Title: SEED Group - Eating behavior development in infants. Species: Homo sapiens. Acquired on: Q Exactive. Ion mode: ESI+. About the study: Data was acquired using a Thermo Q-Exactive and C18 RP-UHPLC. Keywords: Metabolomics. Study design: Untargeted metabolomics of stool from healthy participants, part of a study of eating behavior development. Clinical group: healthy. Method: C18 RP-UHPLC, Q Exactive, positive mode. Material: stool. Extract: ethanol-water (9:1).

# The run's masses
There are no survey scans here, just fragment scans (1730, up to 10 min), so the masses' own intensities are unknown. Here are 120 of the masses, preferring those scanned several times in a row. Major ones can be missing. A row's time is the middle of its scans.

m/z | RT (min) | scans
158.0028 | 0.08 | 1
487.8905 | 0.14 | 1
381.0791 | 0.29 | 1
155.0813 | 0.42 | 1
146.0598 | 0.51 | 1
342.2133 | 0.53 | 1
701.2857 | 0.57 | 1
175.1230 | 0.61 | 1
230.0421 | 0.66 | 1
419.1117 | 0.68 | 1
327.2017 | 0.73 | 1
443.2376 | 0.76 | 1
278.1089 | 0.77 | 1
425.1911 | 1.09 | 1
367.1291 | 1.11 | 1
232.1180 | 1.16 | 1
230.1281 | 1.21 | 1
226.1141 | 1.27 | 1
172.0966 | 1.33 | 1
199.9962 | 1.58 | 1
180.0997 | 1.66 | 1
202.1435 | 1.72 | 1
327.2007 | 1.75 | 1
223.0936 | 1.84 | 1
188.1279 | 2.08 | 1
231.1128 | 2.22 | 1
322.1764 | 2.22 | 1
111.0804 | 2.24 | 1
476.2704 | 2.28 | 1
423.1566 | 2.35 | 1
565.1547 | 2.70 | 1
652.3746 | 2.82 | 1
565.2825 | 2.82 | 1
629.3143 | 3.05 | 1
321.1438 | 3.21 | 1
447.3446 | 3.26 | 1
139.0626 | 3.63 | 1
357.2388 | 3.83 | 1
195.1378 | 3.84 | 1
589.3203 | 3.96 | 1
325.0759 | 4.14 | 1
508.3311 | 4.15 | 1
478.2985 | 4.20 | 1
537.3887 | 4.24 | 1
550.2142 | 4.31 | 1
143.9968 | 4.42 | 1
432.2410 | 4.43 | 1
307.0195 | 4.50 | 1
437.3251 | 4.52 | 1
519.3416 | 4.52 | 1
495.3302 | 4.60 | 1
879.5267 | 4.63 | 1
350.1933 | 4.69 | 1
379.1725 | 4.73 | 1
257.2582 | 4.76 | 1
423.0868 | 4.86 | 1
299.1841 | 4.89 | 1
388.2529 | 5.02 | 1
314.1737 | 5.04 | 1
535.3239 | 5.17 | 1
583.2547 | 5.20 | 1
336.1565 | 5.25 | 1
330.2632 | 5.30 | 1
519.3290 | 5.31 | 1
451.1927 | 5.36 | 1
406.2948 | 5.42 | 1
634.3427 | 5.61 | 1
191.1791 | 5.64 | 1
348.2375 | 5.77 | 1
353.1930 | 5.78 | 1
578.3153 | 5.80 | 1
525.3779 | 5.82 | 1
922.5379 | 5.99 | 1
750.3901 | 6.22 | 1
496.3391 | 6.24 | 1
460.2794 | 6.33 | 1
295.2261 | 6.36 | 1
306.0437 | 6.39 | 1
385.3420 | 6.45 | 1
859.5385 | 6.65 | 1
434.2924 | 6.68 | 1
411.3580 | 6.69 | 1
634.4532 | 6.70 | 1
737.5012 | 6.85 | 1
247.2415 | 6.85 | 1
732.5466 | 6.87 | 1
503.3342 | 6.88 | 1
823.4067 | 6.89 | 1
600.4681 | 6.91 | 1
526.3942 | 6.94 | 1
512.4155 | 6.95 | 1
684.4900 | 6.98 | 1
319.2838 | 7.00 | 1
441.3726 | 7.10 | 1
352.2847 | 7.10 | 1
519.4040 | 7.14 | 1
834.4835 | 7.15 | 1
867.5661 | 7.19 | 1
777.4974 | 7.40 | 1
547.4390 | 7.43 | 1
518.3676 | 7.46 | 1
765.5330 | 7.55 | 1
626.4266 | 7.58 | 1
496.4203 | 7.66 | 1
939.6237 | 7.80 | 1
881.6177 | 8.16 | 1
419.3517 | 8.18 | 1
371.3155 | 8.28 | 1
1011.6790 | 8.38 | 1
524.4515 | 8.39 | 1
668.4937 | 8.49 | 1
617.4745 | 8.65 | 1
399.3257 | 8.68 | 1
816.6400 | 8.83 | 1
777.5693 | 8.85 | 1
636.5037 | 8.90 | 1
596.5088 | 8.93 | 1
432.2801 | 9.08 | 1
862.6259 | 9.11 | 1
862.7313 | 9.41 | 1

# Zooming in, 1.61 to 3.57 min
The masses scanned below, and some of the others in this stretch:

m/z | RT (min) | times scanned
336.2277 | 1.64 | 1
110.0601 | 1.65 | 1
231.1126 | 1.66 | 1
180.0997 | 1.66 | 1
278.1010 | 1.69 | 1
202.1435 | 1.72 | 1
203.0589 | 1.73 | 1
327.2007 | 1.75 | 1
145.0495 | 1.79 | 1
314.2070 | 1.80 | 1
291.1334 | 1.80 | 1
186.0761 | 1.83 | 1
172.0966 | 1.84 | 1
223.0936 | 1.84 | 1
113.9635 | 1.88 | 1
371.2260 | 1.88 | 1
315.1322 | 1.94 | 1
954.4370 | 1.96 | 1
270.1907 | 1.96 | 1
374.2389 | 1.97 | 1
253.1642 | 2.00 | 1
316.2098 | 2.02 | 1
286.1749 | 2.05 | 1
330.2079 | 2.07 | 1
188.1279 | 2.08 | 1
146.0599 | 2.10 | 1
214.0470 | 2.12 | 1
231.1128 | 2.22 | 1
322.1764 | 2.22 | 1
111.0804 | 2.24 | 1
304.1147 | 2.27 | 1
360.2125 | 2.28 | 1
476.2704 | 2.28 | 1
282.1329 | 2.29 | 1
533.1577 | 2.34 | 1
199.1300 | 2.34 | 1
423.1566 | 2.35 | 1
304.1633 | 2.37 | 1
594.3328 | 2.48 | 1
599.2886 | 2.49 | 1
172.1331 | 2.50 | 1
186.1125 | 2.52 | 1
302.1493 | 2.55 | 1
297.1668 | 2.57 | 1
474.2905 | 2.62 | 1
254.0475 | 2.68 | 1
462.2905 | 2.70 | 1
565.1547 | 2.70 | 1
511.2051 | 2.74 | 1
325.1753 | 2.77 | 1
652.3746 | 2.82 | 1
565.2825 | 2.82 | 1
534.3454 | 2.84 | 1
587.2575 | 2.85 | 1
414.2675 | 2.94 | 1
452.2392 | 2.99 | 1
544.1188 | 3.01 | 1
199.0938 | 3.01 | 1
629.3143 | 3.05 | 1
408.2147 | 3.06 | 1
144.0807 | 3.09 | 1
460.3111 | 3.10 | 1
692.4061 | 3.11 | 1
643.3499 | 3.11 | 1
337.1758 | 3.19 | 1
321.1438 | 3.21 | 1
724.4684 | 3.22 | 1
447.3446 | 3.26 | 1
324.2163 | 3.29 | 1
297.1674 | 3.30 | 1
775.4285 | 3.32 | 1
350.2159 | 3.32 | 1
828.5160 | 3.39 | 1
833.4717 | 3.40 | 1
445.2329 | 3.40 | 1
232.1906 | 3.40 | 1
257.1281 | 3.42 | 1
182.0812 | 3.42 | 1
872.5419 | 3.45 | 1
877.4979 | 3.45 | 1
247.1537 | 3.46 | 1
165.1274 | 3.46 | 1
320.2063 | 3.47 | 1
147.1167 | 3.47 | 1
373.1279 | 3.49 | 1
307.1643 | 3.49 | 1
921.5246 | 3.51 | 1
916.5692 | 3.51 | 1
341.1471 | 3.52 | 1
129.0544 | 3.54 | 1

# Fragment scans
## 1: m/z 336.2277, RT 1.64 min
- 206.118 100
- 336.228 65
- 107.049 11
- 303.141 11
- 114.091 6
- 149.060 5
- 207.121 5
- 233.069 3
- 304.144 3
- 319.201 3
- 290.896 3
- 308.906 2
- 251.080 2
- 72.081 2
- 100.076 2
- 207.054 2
Likely formula C18H29N3O3 ([M+H]+, ion C18H30N3O3+). Estimated probability 0.96.
Peak formulas, by exact mass: 107.049 = C7H7O+ | 114.091 = C6H12NO+ | 149.060 = C9H9O2+ | 206.118 = C12H16NO2+ | 336.228 = C18H30N3O3+ (precursor)
Possible structures for C18H29N3O3 [M+H]+ (probability): CC(=O)NCCCCNCCCNC(=O)CCc1ccc(O)cc1 (in silico) (22%) | something else (78%)

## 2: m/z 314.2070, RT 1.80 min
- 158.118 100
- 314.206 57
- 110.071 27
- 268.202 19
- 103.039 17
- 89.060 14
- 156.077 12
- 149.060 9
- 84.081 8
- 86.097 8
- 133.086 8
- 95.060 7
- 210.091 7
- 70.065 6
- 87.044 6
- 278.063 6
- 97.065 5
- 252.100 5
The ion is C15H28N3O4+. Estimated probability 0.97.
Peak formulas, by exact mass: 70.065 = C4H8N+ | 84.081 = C5H10N+ | 86.097 = C5H12N+ | 87.044 = C4H7O2+ | 95.060 = C5H7N2+ | 97.065 = C6H9O+ | 103.039 = C4H7O3+ | 110.071 = C5H8N3+ | 149.060 = C9H9O2+ | 156.077 = C6H10N3O2+ | 158.118 = C8H16NO2+ | 268.202 = C14H26N3O2+ | 314.206 = C15H28N3O4+ (precursor)

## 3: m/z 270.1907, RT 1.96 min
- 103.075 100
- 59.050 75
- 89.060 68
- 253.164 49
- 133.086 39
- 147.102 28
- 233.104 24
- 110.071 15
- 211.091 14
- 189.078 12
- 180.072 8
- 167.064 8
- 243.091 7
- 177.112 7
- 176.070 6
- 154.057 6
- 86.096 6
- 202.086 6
Likely 2,5,8,11,14-Pentaoxahexadecan-16-ol, COCCOCCOCCOCCOCCO (C11H24O6, [M+NH4]+). Estimated probability 0.88.
Peak formulas, by exact mass: 59.050 = C3H7O+ | 89.060 = C4H9O2+ | 103.075 = C5H11O2+ from *CCOCCOC | 147.102 = C7H15O3+ from *CCOCCOCCOC | 177.112 = C8H17O4+ | 253.164 = C11H25O6+
Possible structures for C11H24O6 [M+NH4]+ (probability): 2,5,8,11,14-Pentaoxahexadecan-16-ol, COCCOCCOCCOCCOCCO (88%) | something else (12%)

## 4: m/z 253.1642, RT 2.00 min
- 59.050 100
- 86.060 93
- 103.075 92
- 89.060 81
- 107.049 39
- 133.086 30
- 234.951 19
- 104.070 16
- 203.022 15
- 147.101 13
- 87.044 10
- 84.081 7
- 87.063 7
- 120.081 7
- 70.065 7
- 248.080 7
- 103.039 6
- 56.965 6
Elutes with scan 3, and the two masses fit one molecule, C11H24O6, as [M+NH4]+ there and [M+H]+ here. So this ion is probably C11H25O6+.
Peak formulas, by exact mass: 59.050 = C3H7O+ | 87.044 = C4H7O2+ | 89.060 = C4H9O2+ | 103.039 = C4H7O3+ | 103.075 = C5H11O2+ | 107.049 = C7H7O+ | 147.101 = C7H15O3+
Possible structures for C11H24O6 [M+H]+ (probability): 2,5,8,11,14-Pentaoxahexadecan-16-ol, COCCOCCOCCOCCOCCO (34%) | something else (66%)

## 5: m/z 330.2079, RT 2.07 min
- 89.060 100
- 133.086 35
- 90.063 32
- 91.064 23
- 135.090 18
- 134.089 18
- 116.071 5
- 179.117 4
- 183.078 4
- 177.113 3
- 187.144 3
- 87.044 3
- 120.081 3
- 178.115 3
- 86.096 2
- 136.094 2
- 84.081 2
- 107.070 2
Fragments with one fitting formula: 89.060 C4H9O2+.

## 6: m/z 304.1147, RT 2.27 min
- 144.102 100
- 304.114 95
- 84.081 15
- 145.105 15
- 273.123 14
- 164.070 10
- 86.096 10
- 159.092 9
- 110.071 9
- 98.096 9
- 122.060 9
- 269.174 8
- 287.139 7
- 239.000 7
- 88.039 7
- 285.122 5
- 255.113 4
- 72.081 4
Tentative composition C14H19NNaO5+. Estimated probability 0.80.
Peak formulas, by exact mass: 72.081 = C4H10N+ | 84.081 = C5H10N+ | 86.096 = C5H12N+ | 88.039 = C3H6NO2+ | 98.096 = C6H12N+ | 122.060 = C7H8NO+ | 144.102 = C7H14NO2+ | 164.070 = C9H10NO2+ | 304.114 = C14H19NNaO5+ (precursor)

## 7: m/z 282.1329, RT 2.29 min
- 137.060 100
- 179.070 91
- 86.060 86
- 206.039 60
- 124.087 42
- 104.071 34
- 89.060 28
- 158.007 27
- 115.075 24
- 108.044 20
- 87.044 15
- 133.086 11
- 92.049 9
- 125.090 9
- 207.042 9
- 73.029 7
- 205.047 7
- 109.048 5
[M+H]+ of C14H19NO5; a weak lead is COc1cc(CCC(=O)NCCCC(=O)O)ccc1O or something close to it. Estimated probability 0.51.
Peak formulas, by exact mass: 73.029 = C3H5O2+ | 86.060 = C4H8NO+ | 87.044 = C4H7O2+ | 89.060 = C4H9O2+ | 92.049 = C6H6N+ | 104.071 = C4H10NO2+ | 108.044 = C6H6NO+ | 115.075 = C6H11O2+ | 137.060 = C8H9O2+ | 179.070 = C10H11O3+
Possible structures for C14H19NO5 [M+H]+ (probability): COc1cc(CCC(=O)NCCCC(=O)O)ccc1O (40%) | something else (60%)

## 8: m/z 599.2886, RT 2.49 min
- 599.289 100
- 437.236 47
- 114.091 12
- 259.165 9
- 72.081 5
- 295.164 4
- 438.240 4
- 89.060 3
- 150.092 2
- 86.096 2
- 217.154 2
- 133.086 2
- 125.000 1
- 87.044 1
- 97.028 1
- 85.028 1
Likely formula C24H48O15 ([M+Na]+, ion C24H48NaO15+). Another ion of the same compound would help confirm this. Estimated probability 0.92.
Peak formulas, by exact mass: 89.060 = C4H9O2+ | 437.236 = C18H38NaO10+ | 599.289 = C24H48NaO15+ (precursor)

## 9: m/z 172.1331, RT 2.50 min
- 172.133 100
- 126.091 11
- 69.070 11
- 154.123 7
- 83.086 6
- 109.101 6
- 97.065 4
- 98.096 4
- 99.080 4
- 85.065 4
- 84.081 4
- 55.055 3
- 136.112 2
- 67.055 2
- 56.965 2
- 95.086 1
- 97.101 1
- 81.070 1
Likely formula C9H17NO2 ([M+H]+, ion C9H18NO2+). Estimated probability 0.77.
Peak formulas, by exact mass: 55.055 = C4H7+ | 67.055 = C5H7+ | 69.070 = C5H9+ | 81.070 = C6H9+ | 83.086 = C6H11+ | 84.081 = C5H10N+ | 85.065 = C5H9O+ | 95.086 = C7H11+ | 97.065 = C6H9O+ | 97.101 = C7H13+ | 98.096 = C6H12N+ | 99.080 = C6H11O+ | 109.101 = C8H13+ | 126.091 = C7H12NO+ | 136.112 = C9H14N+ | 154.123 = C9H16NO+ | 172.133 = C9H18NO2+ (precursor)

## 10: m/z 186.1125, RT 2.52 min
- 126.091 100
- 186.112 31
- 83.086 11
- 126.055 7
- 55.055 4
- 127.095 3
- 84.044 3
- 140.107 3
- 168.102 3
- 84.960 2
The ion is C9H16NO3+. Estimated probability 0.99.
Peak formulas, by exact mass: 55.055 = C4H7+ | 83.086 = C6H11+ | 126.055 = C6H8NO2+ | 126.091 = C7H12NO+ | 186.112 = C9H16NO3+ (precursor)

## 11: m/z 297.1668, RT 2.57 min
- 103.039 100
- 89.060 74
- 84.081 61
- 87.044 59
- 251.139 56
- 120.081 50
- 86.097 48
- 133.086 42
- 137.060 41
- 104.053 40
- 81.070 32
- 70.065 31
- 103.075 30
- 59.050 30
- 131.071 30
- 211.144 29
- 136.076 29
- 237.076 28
Fragments with one fitting formula: 136.076 C8H10NO+, 131.071 C6H11O3+, 120.081 C8H10N+, 103.075 C5H11O2+, 103.039 C4H7O3+, 89.060 C4H9O2+, 87.044 C4H7O2+, 86.097 C5H12N+, 84.081 C5H10N+, 81.070 C6H9+, 70.065 C4H8N+, 59.050 C3H7O+.

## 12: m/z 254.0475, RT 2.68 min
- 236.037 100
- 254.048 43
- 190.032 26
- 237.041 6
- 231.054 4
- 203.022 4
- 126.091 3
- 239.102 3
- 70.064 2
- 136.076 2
Losses from the precursor: H2O to 236.037, CH2O2 + H2O to 190.032. Tentative formulas, best first: C11H12NO4S+ 0.86. If right, neutral C11H11NO4S, [M+H]+. Under C11H12NO4S+: assigned product ions: 236.037 C11H10NO3S+, 190.032 C10H8NOS+.

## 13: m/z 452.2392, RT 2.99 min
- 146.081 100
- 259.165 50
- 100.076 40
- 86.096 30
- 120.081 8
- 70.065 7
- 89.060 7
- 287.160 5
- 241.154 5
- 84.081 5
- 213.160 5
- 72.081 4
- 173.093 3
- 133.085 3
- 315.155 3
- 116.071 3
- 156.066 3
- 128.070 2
Likely formula C22H33N3O7 ([M+H]+, ion C22H34N3O7+). Estimated probability 0.89.
Peak formulas, by exact mass: 70.065 = C4H8N+ | 84.081 = C5H10N+ | 86.096 = C5H12N+ | 89.060 = C4H9O2+ | 100.076 = C5H10NO+ | 120.081 = C8H10N+ | 146.081 = C6H12NO3+ | 213.160 = C11H21N2O2+ | 241.154 = C12H21N2O3+ | 259.165 = C12H23N2O4+ | 287.160 = C13H23N2O5+

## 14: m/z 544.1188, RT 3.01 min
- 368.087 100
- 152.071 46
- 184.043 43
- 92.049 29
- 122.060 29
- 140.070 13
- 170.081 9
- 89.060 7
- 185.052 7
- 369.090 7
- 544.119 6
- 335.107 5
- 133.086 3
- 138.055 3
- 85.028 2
Losses from the precursor: C6H8O6 to 368.087. Fragments with one fitting formula: 170.081 C8H12NO3+, 152.071 C8H10NO2+, 140.070 C7H10NO2+, 122.060 C7H8NO+, 92.049 C6H6N+, 89.060 C4H9O2+.

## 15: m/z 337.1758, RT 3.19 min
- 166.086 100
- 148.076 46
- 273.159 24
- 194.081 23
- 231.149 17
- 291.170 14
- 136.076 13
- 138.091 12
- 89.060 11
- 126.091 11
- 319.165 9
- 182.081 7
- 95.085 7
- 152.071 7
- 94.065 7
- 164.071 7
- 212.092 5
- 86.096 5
Likely formula C17H24N2O5 ([M+H]+, ion C17H25N2O5+). Estimated probability 0.83.
Peak formulas, by exact mass: 86.096 = C5H12N+ | 94.065 = C6H8N+ | 95.085 = C7H11+ | 126.091 = C7H12NO+ | 136.076 = C8H10NO+ | 138.091 = C8H12NO+ | 148.076 = C9H10NO+ | 152.071 = C8H10NO2+ | 164.071 = C9H10NO2+ | 166.086 = C9H12NO2+ | 182.081 = C9H12NO3+ | 194.081 = C10H12NO3+ | 212.092 = C10H14NO4+ | 231.149 = C14H19N2O+ | 273.159 = C16H21N2O2+ | 291.170 = C16H23N2O3+ | 319.165 = C17H23N2O4+

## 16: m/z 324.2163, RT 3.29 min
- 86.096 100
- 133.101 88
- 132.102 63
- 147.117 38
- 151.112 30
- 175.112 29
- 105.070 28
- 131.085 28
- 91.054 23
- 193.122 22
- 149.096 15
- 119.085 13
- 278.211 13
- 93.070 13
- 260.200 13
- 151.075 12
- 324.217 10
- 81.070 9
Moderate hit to JA-L-Ile, CCC=CCC1C(=O)CCC1CC(=O)NC(C(=O)O)C(C)CC; C18H29NO4 as [M+H]+. The formula is firmer than the structure.
Peak formulas, by exact mass: 81.070 = C6H9+ | 86.096 = C5H12N+ | 91.054 = C7H7+ | 93.070 = C7H9+ | 105.070 = C8H9+ | 119.085 = C9H11+ | 131.085 = C10H11+ | 132.102 = C6H14NO2+ | 147.117 = C11H15+ | 149.096 = C10H13O+ | 151.112 = C10H15O+ | 175.112 = C12H15O+ | 193.122 = C12H17O2+ | 260.200 = C17H26NO+ | 278.211 = C17H28NO2+ | 324.217 = C18H30NO4+ (precursor)

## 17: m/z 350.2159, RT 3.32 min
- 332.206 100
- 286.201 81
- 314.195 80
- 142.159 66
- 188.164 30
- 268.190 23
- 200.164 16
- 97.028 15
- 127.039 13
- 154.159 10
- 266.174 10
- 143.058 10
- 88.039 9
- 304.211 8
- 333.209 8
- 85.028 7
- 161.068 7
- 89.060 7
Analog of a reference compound (CC(C)(C)C(N)C(=O)OCC(=O)C(O)C(O)C(O)CO); mass difference +56.0626, +C4H8. That gives C16H31NO7 ([M+H]+). The link is tentative.
Peak formulas, by exact mass: 85.028 = C4H5O2+ | 97.028 = C5H5O2+ | 142.159 = C9H20N+ | 154.159 = C10H20N+ | 188.164 = C10H22NO2+ | 200.164 = C11H22NO2+ | 266.174 = C15H24NO3+ | 268.190 = C15H26NO3+ | 286.201 = C15H28NO4+ | 304.211 = C15H30NO5+ | 314.195 = C16H28NO5+ | 332.206 = C16H30NO6+

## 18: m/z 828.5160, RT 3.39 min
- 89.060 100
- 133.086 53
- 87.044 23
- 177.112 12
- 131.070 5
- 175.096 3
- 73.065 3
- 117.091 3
Likely OCCOCCOCCOCCOCCOCCOCCOCCOCCOCCOCCOCCOCCOCCOCCOCCOCCOCCO (C36H74O19, [M+NH4]+). Estimated probability 0.70. Likely class: Organooxygen compounds.
Peak formulas, by exact mass: 87.044 = C4H7O2+ | 89.060 = C4H9O2+ from *CCOCCO | 131.070 = C6H11O3+ | 177.112 = C8H17O4+ from *CCOCCOCCOCCO
Possible structures for C36H74O19 [M+NH4]+ (probability): OCCOCCOCCOCCOCCOCCOCCOCCOCCOCCOCCOCCOCCOCCOCCOCCOCCOCCO (70%) | something else (30%)

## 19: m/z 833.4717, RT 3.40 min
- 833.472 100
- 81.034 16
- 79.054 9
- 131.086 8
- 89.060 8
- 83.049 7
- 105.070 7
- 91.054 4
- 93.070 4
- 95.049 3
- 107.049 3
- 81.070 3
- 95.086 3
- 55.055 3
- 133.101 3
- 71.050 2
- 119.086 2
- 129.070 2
Elutes with scan 18, and the two masses fit one molecule, C36H74O19, as [M+NH4]+ there and [M+Na]+ here. [M+Na]+ of C36H74O19; best candidate, uncertain: OCCOCCOCCOCCOCCOCCOCCOCCOCCOCCOCCOCCOCCOCCOCCOCCOCCOCCO. Another ion of the same compound would help confirm this. Estimated probability 0.64.
Peak formulas, by exact mass: 55.055 = C4H7+ | 71.050 = C4H7O+ | 79.054 = C6H7+ | 81.034 = C5H5O+ | 81.070 = C6H9+ | 83.049 = C5H7O+ | 89.060 = C4H9O2+ | 91.054 = C7H7+ | 93.070 = C7H9+ | 95.049 = C6H7O+ | 95.086 = C7H11+ | 105.070 = C8H9+ | 107.049 = C7H7O+ | 119.086 = C9H11+ | 129.070 = C10H9+ | 131.086 = C10H11+ | 833.472 = C36H74NaO19+ (precursor)

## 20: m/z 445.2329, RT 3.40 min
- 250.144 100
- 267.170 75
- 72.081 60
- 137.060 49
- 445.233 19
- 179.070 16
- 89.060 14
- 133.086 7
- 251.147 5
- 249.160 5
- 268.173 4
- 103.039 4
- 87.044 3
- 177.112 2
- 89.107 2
[M+H]+ of C24H32N2O6; best candidate, uncertain: JBIR-94, COc1cc(CCC(=O)NCCCCNC(=O)CCc2ccc(O)c(OC)c2)ccc1O. Estimated probability 0.69. Likely class: Phenols.
Peak formulas, by exact mass: 72.081 = C4H10N+ | 137.060 = C8H9O2+ | 179.070 = C10H11O3+ | 249.160 = C14H21N2O2+ | 250.144 = C14H20NO3+ | 267.170 = C14H23N2O3+ | 445.233 = C24H33N2O6+ (precursor)
Possible structures for C24H32N2O6 [M+H]+ (probability): JBIR-94, COc1cc(CCC(=O)NCCCCNC(=O)CCc2ccc(O)c(OC)c2)ccc1O (69%) | something else (31%)

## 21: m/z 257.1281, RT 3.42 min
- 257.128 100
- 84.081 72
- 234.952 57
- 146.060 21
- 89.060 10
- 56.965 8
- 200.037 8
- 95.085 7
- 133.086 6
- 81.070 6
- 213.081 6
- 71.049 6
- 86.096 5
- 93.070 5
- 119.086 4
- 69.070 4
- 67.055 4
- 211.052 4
Tentative composition C15H17N2O2+. Estimated probability 0.60.
Peak formulas, by exact mass: 67.055 = C5H7+ | 69.070 = C5H9+ | 71.049 = C4H7O+ | 81.070 = C6H9+ | 84.081 = C5H10N+ | 86.096 = C5H12N+ | 93.070 = C7H9+ | 95.085 = C7H11+ | 119.086 = C9H11+ | 146.060 = C9H8NO+ | 257.128 = C15H17N2O2+ (precursor)

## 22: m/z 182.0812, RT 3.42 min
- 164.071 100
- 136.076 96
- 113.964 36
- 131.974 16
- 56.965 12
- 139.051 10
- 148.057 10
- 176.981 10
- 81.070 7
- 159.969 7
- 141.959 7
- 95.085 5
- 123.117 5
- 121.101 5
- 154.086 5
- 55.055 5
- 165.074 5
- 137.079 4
Likely formula C9H11NO3 ([M+H]+, ion C9H12NO3+). Estimated probability 0.88.
Peak formulas, by exact mass: 55.055 = C4H7+ | 81.070 = C6H9+ | 95.085 = C7H11+ | 136.076 = C8H10NO+ | 154.086 = C8H12NO2+ | 164.071 = C9H10NO2+

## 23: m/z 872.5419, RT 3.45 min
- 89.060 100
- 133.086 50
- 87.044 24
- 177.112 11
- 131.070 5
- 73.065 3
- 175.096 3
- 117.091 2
Likely OCCOCCOCCOCCOCCOCCOCCOCCOCCOCCOCCOCCOCCOCCOCCOCCOCCOCCOCCO (C38H78O20, [M+NH4]+). Estimated probability 0.73. Likely class: Organooxygen compounds.
Peak formulas, by exact mass: 87.044 = C4H7O2+ | 89.060 = C4H9O2+ from *CCOCCO | 131.070 = C6H11O3+ | 177.112 = C8H17O4+ from *CCOCCOCCOCCO
Possible structures for C38H78O20 [M+NH4]+ (probability): OCCOCCOCCOCCOCCOCCOCCOCCOCCOCCOCCOCCOCCOCCOCCOCCOCCOCCOCCO (73%) | something else (27%)

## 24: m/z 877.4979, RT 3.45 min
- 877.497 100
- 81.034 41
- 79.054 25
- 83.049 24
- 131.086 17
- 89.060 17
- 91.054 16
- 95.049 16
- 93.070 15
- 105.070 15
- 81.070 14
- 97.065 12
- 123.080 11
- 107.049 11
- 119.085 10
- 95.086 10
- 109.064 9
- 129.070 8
Elutes with scan 23, and together they fit one molecule, C38H78O20, as [M+NH4]+ there and [M+Na]+ here. [M+Na]+ of C38H78O20; best candidate, uncertain: OCCOCCOCCOCCOCCOCCOCCOCCOCCOCCOCCOCCOCCOCCOCCOCCOCCOCCOCCO. Estimated probability 0.68. Likely class: Organooxygen compounds. Another ion of the same compound would help confirm this.
Peak formulas, by exact mass: 79.054 = C6H7+ | 81.034 = C5H5O+ | 81.070 = C6H9+ | 83.049 = C5H7O+ | 89.060 = C4H9O2+ | 91.054 = C7H7+ | 93.070 = C7H9+ | 95.049 = C6H7O+ | 95.086 = C7H11+ | 97.065 = C6H9O+ | 105.070 = C8H9+ | 107.049 = C7H7O+ | 109.064 = C7H9O+ | 119.085 = C9H11+ | 123.080 = C8H11O+ | 129.070 = C10H9+ | 131.086 = C10H11+ | 877.497 = C38H78NaO20+ (precursor)

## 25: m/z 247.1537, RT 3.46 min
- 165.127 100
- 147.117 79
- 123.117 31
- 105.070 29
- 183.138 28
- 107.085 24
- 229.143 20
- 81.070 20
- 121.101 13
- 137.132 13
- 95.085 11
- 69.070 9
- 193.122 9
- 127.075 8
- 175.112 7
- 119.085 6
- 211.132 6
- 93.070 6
Likely formula C12H22O5 ([M+H]+, ion C12H23O5+). Estimated probability 0.94.
Peak formulas, by exact mass: 69.070 = C5H9+ | 81.070 = C6H9+ | 93.070 = C7H9+ | 95.085 = C7H11+ | 105.070 = C8H9+ | 107.085 = C8H11+ | 119.085 = C9H11+ | 123.117 = C9H15+ | 127.075 = C7H11O2+ | 137.132 = C10H17+ | 147.117 = C11H15+ | 165.127 = C11H17O+ | 175.112 = C12H15O+ | 183.138 = C11H19O2+ | 193.122 = C12H17O2+ | 211.132 = C12H19O3+ | 229.143 = C12H21O4+

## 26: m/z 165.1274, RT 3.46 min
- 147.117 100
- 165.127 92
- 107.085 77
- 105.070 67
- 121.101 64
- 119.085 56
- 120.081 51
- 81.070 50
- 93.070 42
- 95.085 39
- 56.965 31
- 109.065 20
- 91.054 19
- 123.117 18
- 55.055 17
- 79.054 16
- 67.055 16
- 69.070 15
Level 4: C11H17O+.
Peak formulas, by exact mass: 55.055 = C4H7+ | 67.055 = C5H7+ | 69.070 = C5H9+ | 79.054 = C6H7+ | 81.070 = C6H9+ | 91.054 = C7H7+ | 93.070 = C7H9+ | 95.085 = C7H11+ | 105.070 = C8H9+ | 107.085 = C8H11+ | 109.065 = C7H9O+ | 119.085 = C9H11+ | 123.117 = C9H15+ | 147.117 = C11H15+ | 165.127 = C11H17O+ (precursor)

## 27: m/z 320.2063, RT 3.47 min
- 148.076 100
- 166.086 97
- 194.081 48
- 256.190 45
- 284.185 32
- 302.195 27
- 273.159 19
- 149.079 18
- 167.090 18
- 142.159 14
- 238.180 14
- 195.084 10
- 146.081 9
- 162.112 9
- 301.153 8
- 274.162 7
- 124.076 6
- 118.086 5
Tentative composition C15H30NO6+. Estimated probability 0.79.
Peak formulas, by exact mass: 118.086 = C5H12NO2+ | 124.076 = C7H10NO+ | 142.159 = C9H20N+ | 146.081 = C6H12NO3+ | 148.076 = C9H10NO+ | 162.112 = C7H16NO3+ | 166.086 = C9H12NO2+ | 238.180 = C14H24NO2+ | 256.190 = C14H26NO3+ | 284.185 = C15H26NO4+ | 302.195 = C15H28NO5+

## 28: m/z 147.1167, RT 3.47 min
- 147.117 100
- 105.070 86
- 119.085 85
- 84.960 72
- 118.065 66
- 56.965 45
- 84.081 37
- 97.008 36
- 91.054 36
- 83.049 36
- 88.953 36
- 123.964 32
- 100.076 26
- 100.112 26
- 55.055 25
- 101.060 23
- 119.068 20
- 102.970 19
Losses from the precursor: C2H4 to 119.085, C3H6 to 105.070, C4H8 to 91.054. Fragments with one fitting formula: 119.085 C9H11+, 105.070 C8H9+, 91.054 C7H7+, 55.055 C4H7+.

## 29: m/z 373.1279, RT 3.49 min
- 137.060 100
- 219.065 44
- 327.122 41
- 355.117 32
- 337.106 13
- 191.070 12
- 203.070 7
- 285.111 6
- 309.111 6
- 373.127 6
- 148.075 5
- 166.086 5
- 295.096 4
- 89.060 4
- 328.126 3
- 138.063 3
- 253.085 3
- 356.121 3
Likely formula C20H20O7 ([M+H]+, ion C20H21O7+). Estimated probability 0.86.
Peak formulas, by exact mass: 137.060 = C8H9O2+ | 191.070 = C11H11O3+ | 203.070 = C12H11O3+ | 219.065 = C12H11O4+ | 285.111 = C17H17O4+ | 295.096 = C18H15O4+ | 309.111 = C19H17O4+ | 327.122 = C19H19O5+ | 337.106 = C20H17O5+ | 355.117 = C20H19O6+ | 373.127 = C20H21O7+ (precursor)

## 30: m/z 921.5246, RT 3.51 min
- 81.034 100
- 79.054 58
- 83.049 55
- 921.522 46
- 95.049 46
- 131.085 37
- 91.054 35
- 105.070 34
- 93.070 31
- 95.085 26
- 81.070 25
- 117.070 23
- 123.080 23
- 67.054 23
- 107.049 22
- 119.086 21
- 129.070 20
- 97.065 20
[M+Na]+ of C40H82O21; best candidate, uncertain: OCCOCCOCCOCCOCCOCCOCCOCCOCCOCCOCCOCCOCCOCCOCCOCCOCCOCCOCCOCCO. A better scan would help confirm this. Estimated probability 0.60.
Peak formulas, by exact mass: 67.054 = C5H7+ | 79.054 = C6H7+ | 81.034 = C5H5O+ | 81.070 = C6H9+ | 83.049 = C5H7O+ | 91.054 = C7H7+ | 93.070 = C7H9+ | 95.049 = C6H7O+ | 95.085 = C7H11+ | 97.065 = C6H9O+ | 105.070 = C8H9+ | 107.049 = C7H7O+ | 117.070 = C9H9+ | 119.086 = C9H11+ | 123.080 = C8H11O+ | 129.070 = C10H9+ | 131.085 = C10H11+ | 921.522 = C40H82NaO21+ (precursor)
Possible structures for C40H82O21 [M+Na]+ (probability): OCCOCCOCCOCCOCCOCCOCCOCCOCCOCCOCCOCCOCCOCCOCCOCCOCCOCCOCCOCCO (60%) | something else (40%)

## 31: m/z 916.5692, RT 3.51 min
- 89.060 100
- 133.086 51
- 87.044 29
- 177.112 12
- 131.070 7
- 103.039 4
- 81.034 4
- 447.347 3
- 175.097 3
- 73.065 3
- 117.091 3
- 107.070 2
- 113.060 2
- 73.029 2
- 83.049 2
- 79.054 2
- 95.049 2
Appears at about the same time as scan 30, and the two masses fit one molecule, C40H82O21, as [M+Na]+ there and [M+NH4]+ here. Likely OCCOCCOCCOCCOCCOCCOCCOCCOCCOCCOCCOCCOCCOCCOCCOCCOCCOCCOCCOCCO (C40H82O21, [M+NH4]+). Estimated probability 0.76. Likely class: Organooxygen compounds.
Peak formulas, by exact mass: 87.044 = C4H7O2+ | 89.060 = C4H9O2+ from *CCOCCO | 131.070 = C6H11O3+ | 177.112 = C8H17O4+ from *CCOCCOCCOCCO
Possible structures for C40H82O21 [M+NH4]+ (probability): OCCOCCOCCOCCOCCOCCOCCOCCOCCOCCOCCOCCOCCOCCOCCOCCOCCOCCOCCOCCO (76%) | something else (24%)

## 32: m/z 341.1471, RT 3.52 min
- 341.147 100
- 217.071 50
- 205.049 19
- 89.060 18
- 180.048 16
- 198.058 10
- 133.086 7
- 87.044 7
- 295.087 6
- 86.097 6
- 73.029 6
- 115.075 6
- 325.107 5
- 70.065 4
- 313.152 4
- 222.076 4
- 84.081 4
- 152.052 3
Tentative composition C17H22N2NaO4+. Estimated probability 0.54.
Peak formulas, by exact mass: 70.065 = C4H8N+ | 73.029 = C3H5O2+ | 84.081 = C5H10N+ | 86.097 = C5H12N+ | 87.044 = C4H7O2+ | 115.075 = C6H11O2+ | 205.049 = C11H9O4+ | 217.071 = C10H12NNaO3+• | 222.076 = C11H12NO4+ | 313.152 = C16H22N2NaO3+ | 341.147 = C17H22N2NaO4+ (precursor)

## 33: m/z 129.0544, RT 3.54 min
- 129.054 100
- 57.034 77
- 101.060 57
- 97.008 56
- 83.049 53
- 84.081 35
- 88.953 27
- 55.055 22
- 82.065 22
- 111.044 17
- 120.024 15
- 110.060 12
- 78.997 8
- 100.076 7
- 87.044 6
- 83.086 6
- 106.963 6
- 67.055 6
Losses from the precursor: H2O to 111.044, CO to 101.060, CH2O2 to 83.049, C2H2O3 to 55.055. Fragments with one fitting formula: 111.044 C6H7O2+, 101.060 C5H9O2+, 87.044 C4H7O2+, 83.049 C5H7O+, 67.055 C5H7+, 57.034 C3H5O+, 55.055 C4H7+.

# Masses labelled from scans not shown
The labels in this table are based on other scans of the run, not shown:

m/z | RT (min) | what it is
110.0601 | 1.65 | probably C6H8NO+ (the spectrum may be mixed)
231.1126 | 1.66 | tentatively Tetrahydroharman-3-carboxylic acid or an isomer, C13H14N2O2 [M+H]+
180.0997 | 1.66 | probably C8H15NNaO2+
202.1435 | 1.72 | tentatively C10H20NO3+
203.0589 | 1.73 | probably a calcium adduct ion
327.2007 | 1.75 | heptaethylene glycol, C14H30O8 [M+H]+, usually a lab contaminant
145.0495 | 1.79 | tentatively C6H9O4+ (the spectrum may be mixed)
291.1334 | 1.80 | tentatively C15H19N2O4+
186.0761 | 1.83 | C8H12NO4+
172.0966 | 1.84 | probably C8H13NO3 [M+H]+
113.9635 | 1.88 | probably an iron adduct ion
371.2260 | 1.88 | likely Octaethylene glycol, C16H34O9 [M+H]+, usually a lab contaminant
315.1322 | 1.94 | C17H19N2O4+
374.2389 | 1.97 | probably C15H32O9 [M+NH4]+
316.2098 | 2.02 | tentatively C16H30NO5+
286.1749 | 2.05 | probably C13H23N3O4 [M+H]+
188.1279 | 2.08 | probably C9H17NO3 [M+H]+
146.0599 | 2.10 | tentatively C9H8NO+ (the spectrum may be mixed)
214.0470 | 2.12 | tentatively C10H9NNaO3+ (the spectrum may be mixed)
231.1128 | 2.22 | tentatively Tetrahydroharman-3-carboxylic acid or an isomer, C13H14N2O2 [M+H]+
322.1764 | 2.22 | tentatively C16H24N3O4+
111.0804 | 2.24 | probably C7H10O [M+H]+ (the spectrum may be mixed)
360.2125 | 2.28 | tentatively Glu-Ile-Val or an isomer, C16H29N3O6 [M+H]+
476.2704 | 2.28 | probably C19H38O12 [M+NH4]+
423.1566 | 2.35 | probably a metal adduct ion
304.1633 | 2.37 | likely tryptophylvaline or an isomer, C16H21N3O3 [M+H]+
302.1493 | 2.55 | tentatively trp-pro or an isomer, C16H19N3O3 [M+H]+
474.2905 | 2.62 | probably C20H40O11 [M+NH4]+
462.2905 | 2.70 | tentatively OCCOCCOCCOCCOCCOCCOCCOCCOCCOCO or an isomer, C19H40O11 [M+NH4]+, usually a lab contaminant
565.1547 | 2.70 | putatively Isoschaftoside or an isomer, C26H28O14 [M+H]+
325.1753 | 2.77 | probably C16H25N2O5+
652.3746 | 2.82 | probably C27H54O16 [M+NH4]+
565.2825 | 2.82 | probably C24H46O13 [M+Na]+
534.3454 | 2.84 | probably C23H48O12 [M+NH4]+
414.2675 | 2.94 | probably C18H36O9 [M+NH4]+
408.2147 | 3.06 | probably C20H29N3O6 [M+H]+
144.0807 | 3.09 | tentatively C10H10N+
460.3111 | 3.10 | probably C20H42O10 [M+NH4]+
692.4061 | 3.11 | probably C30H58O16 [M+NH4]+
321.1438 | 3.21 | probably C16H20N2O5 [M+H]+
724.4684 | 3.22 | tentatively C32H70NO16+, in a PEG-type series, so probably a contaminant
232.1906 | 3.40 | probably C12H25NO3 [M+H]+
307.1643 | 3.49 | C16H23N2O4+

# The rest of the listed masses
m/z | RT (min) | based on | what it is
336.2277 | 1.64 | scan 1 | probably C18H29N3O3 [M+H]+
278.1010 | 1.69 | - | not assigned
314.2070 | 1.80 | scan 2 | C15H28N3O4+
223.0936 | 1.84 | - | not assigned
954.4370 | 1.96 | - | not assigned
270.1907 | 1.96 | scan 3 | likely 2,5,8,11,14-Pentaoxahexadecan-16-ol, C11H24O6 [M+NH4]+, usually a lab contaminant
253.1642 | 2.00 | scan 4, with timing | probably [M+H]+ of the molecule that gives 270.1907 (likely 2,5,8,11,14-Pentaoxahexadecan-16-ol), usually a lab contaminant
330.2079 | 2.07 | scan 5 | not assigned
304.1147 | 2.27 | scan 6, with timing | probably [M+Na]+ of the molecule that gives 282.1329 (tentatively COc1cc(CCC(=O)NCCCC(=O)O)ccc1O or an isomer)
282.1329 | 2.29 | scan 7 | tentatively COc1cc(CCC(=O)NCCCC(=O)O)ccc1O or an isomer, C14H19NO5 [M+H]+
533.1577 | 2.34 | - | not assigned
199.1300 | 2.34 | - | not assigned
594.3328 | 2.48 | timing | probably [M+NH4]+ of the molecule that gives 599.2886 (C24H48O15)
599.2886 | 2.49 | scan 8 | probably C24H48O15 [M+Na]+
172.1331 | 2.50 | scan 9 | probably C9H17NO2 [M+H]+
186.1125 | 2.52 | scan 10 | C9H16NO3+
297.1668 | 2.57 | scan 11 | not assigned
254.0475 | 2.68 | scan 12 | not assigned
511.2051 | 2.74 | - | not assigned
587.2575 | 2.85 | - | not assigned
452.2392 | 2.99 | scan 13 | probably C22H33N3O7 [M+H]+
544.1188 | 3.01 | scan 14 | not assigned
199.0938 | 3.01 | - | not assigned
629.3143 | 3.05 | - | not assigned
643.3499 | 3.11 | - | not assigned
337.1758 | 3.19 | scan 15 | probably C17H24N2O5 [M+H]+
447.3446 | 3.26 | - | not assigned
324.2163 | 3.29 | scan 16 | tentatively JA-L-Ile or an isomer, C18H29NO4 [M+H]+
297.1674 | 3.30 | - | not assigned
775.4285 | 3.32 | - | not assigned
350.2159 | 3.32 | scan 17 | probably C16H31NO7 [M+H]+
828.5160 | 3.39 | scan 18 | likely OCCOCCOCCOCCOCCOCCOCCOCCOCCOCCOCCOCCOCCOCCOCCOCCOCCOCCO, C36H74O19 [M+NH4]+, usually a lab contaminant
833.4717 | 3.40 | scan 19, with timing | probably [M+Na]+ of the molecule that gives 828.5160 (C36H74O19), usually a lab contaminant
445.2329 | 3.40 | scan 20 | tentatively JBIR-94, C24H32N2O6 [M+H]+
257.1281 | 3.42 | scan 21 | tentatively C15H17N2O2+
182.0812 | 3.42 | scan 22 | probably C9H11NO3 [M+H]+
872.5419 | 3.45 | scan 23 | likely OCCOCCOCCOCCOCCOCCOCCOCCOCCOCCOCCOCCOCCOCCOCCOCCOCCOCCOCCO, C38H78O20 [M+NH4]+, usually a lab contaminant
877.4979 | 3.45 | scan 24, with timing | probably [M+Na]+ of the molecule that gives 872.5419 (C38H78O20), usually a lab contaminant
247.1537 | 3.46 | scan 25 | probably C12H22O5 [M+H]+
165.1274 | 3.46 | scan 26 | C11H17O+
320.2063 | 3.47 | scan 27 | tentatively C15H30NO6+
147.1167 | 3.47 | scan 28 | not assigned
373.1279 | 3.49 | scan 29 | probably C20H20O7 [M+H]+
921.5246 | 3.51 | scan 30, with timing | probably [M+Na]+ of the molecule that gives 916.5692 (C40H82O21), usually a lab contaminant
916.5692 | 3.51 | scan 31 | likely OCCOCCOCCOCCOCCOCCOCCOCCOCCOCCOCCOCCOCCOCCOCCOCCOCCOCCOCCOCCO, C40H82O21 [M+NH4]+, usually a lab contaminant
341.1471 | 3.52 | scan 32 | tentatively C17H22N2NaO4+
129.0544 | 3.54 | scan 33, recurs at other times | not assigned (perhaps background, or a peak's tail)

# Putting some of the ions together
- At 1.96 min, 2 masses probably come from one molecule, likely 2,5,8,11,14-Pentaoxahexadecan-16-ol (C11H24O6), usually a lab contaminant: 270.1907 [M+NH4]+ and 253.1642 [M+H]+.
- At 2.29 min, 2 masses probably come from one molecule, tentatively COc1cc(CCC(=O)NCCCC(=O)O)ccc1O or an isomer (C14H19NO5): 282.1329 [M+H]+ and 304.1147 [M+Na]+.
- At 2.49 min, 2 masses probably come from one molecule, C24H48O15: 599.2886 [M+Na]+ and 594.3328 [M+NH4]+.
- At 3.39 min, 2 masses probably come from one molecule, likely OCCOCCOCCOCCOCCOCCOCCOCCOCCOCCOCCOCCOCCOCCOCCOCCOCCOCCO (C36H74O19), usually a lab contaminant: 828.5160 [M+NH4]+ and 833.4717 [M+Na]+.
- At 3.45 min, 2 masses probably come from one molecule, likely OCCOCCOCCOCCOCCOCCOCCOCCOCCOCCOCCOCCOCCOCCOCCOCCOCCOCCOCCO (C38H78O20), usually a lab contaminant: 872.5419 [M+NH4]+ and 877.4979 [M+Na]+.
- At 3.51 min, 2 masses probably come from one molecule, likely OCCOCCOCCOCCOCCOCCOCCOCCOCCOCCOCCOCCOCCOCCOCCOCCOCCOCCOCCOCCO (C40H82O21), usually a lab contaminant: 916.5692 [M+NH4]+ and 921.5246 [M+Na]+.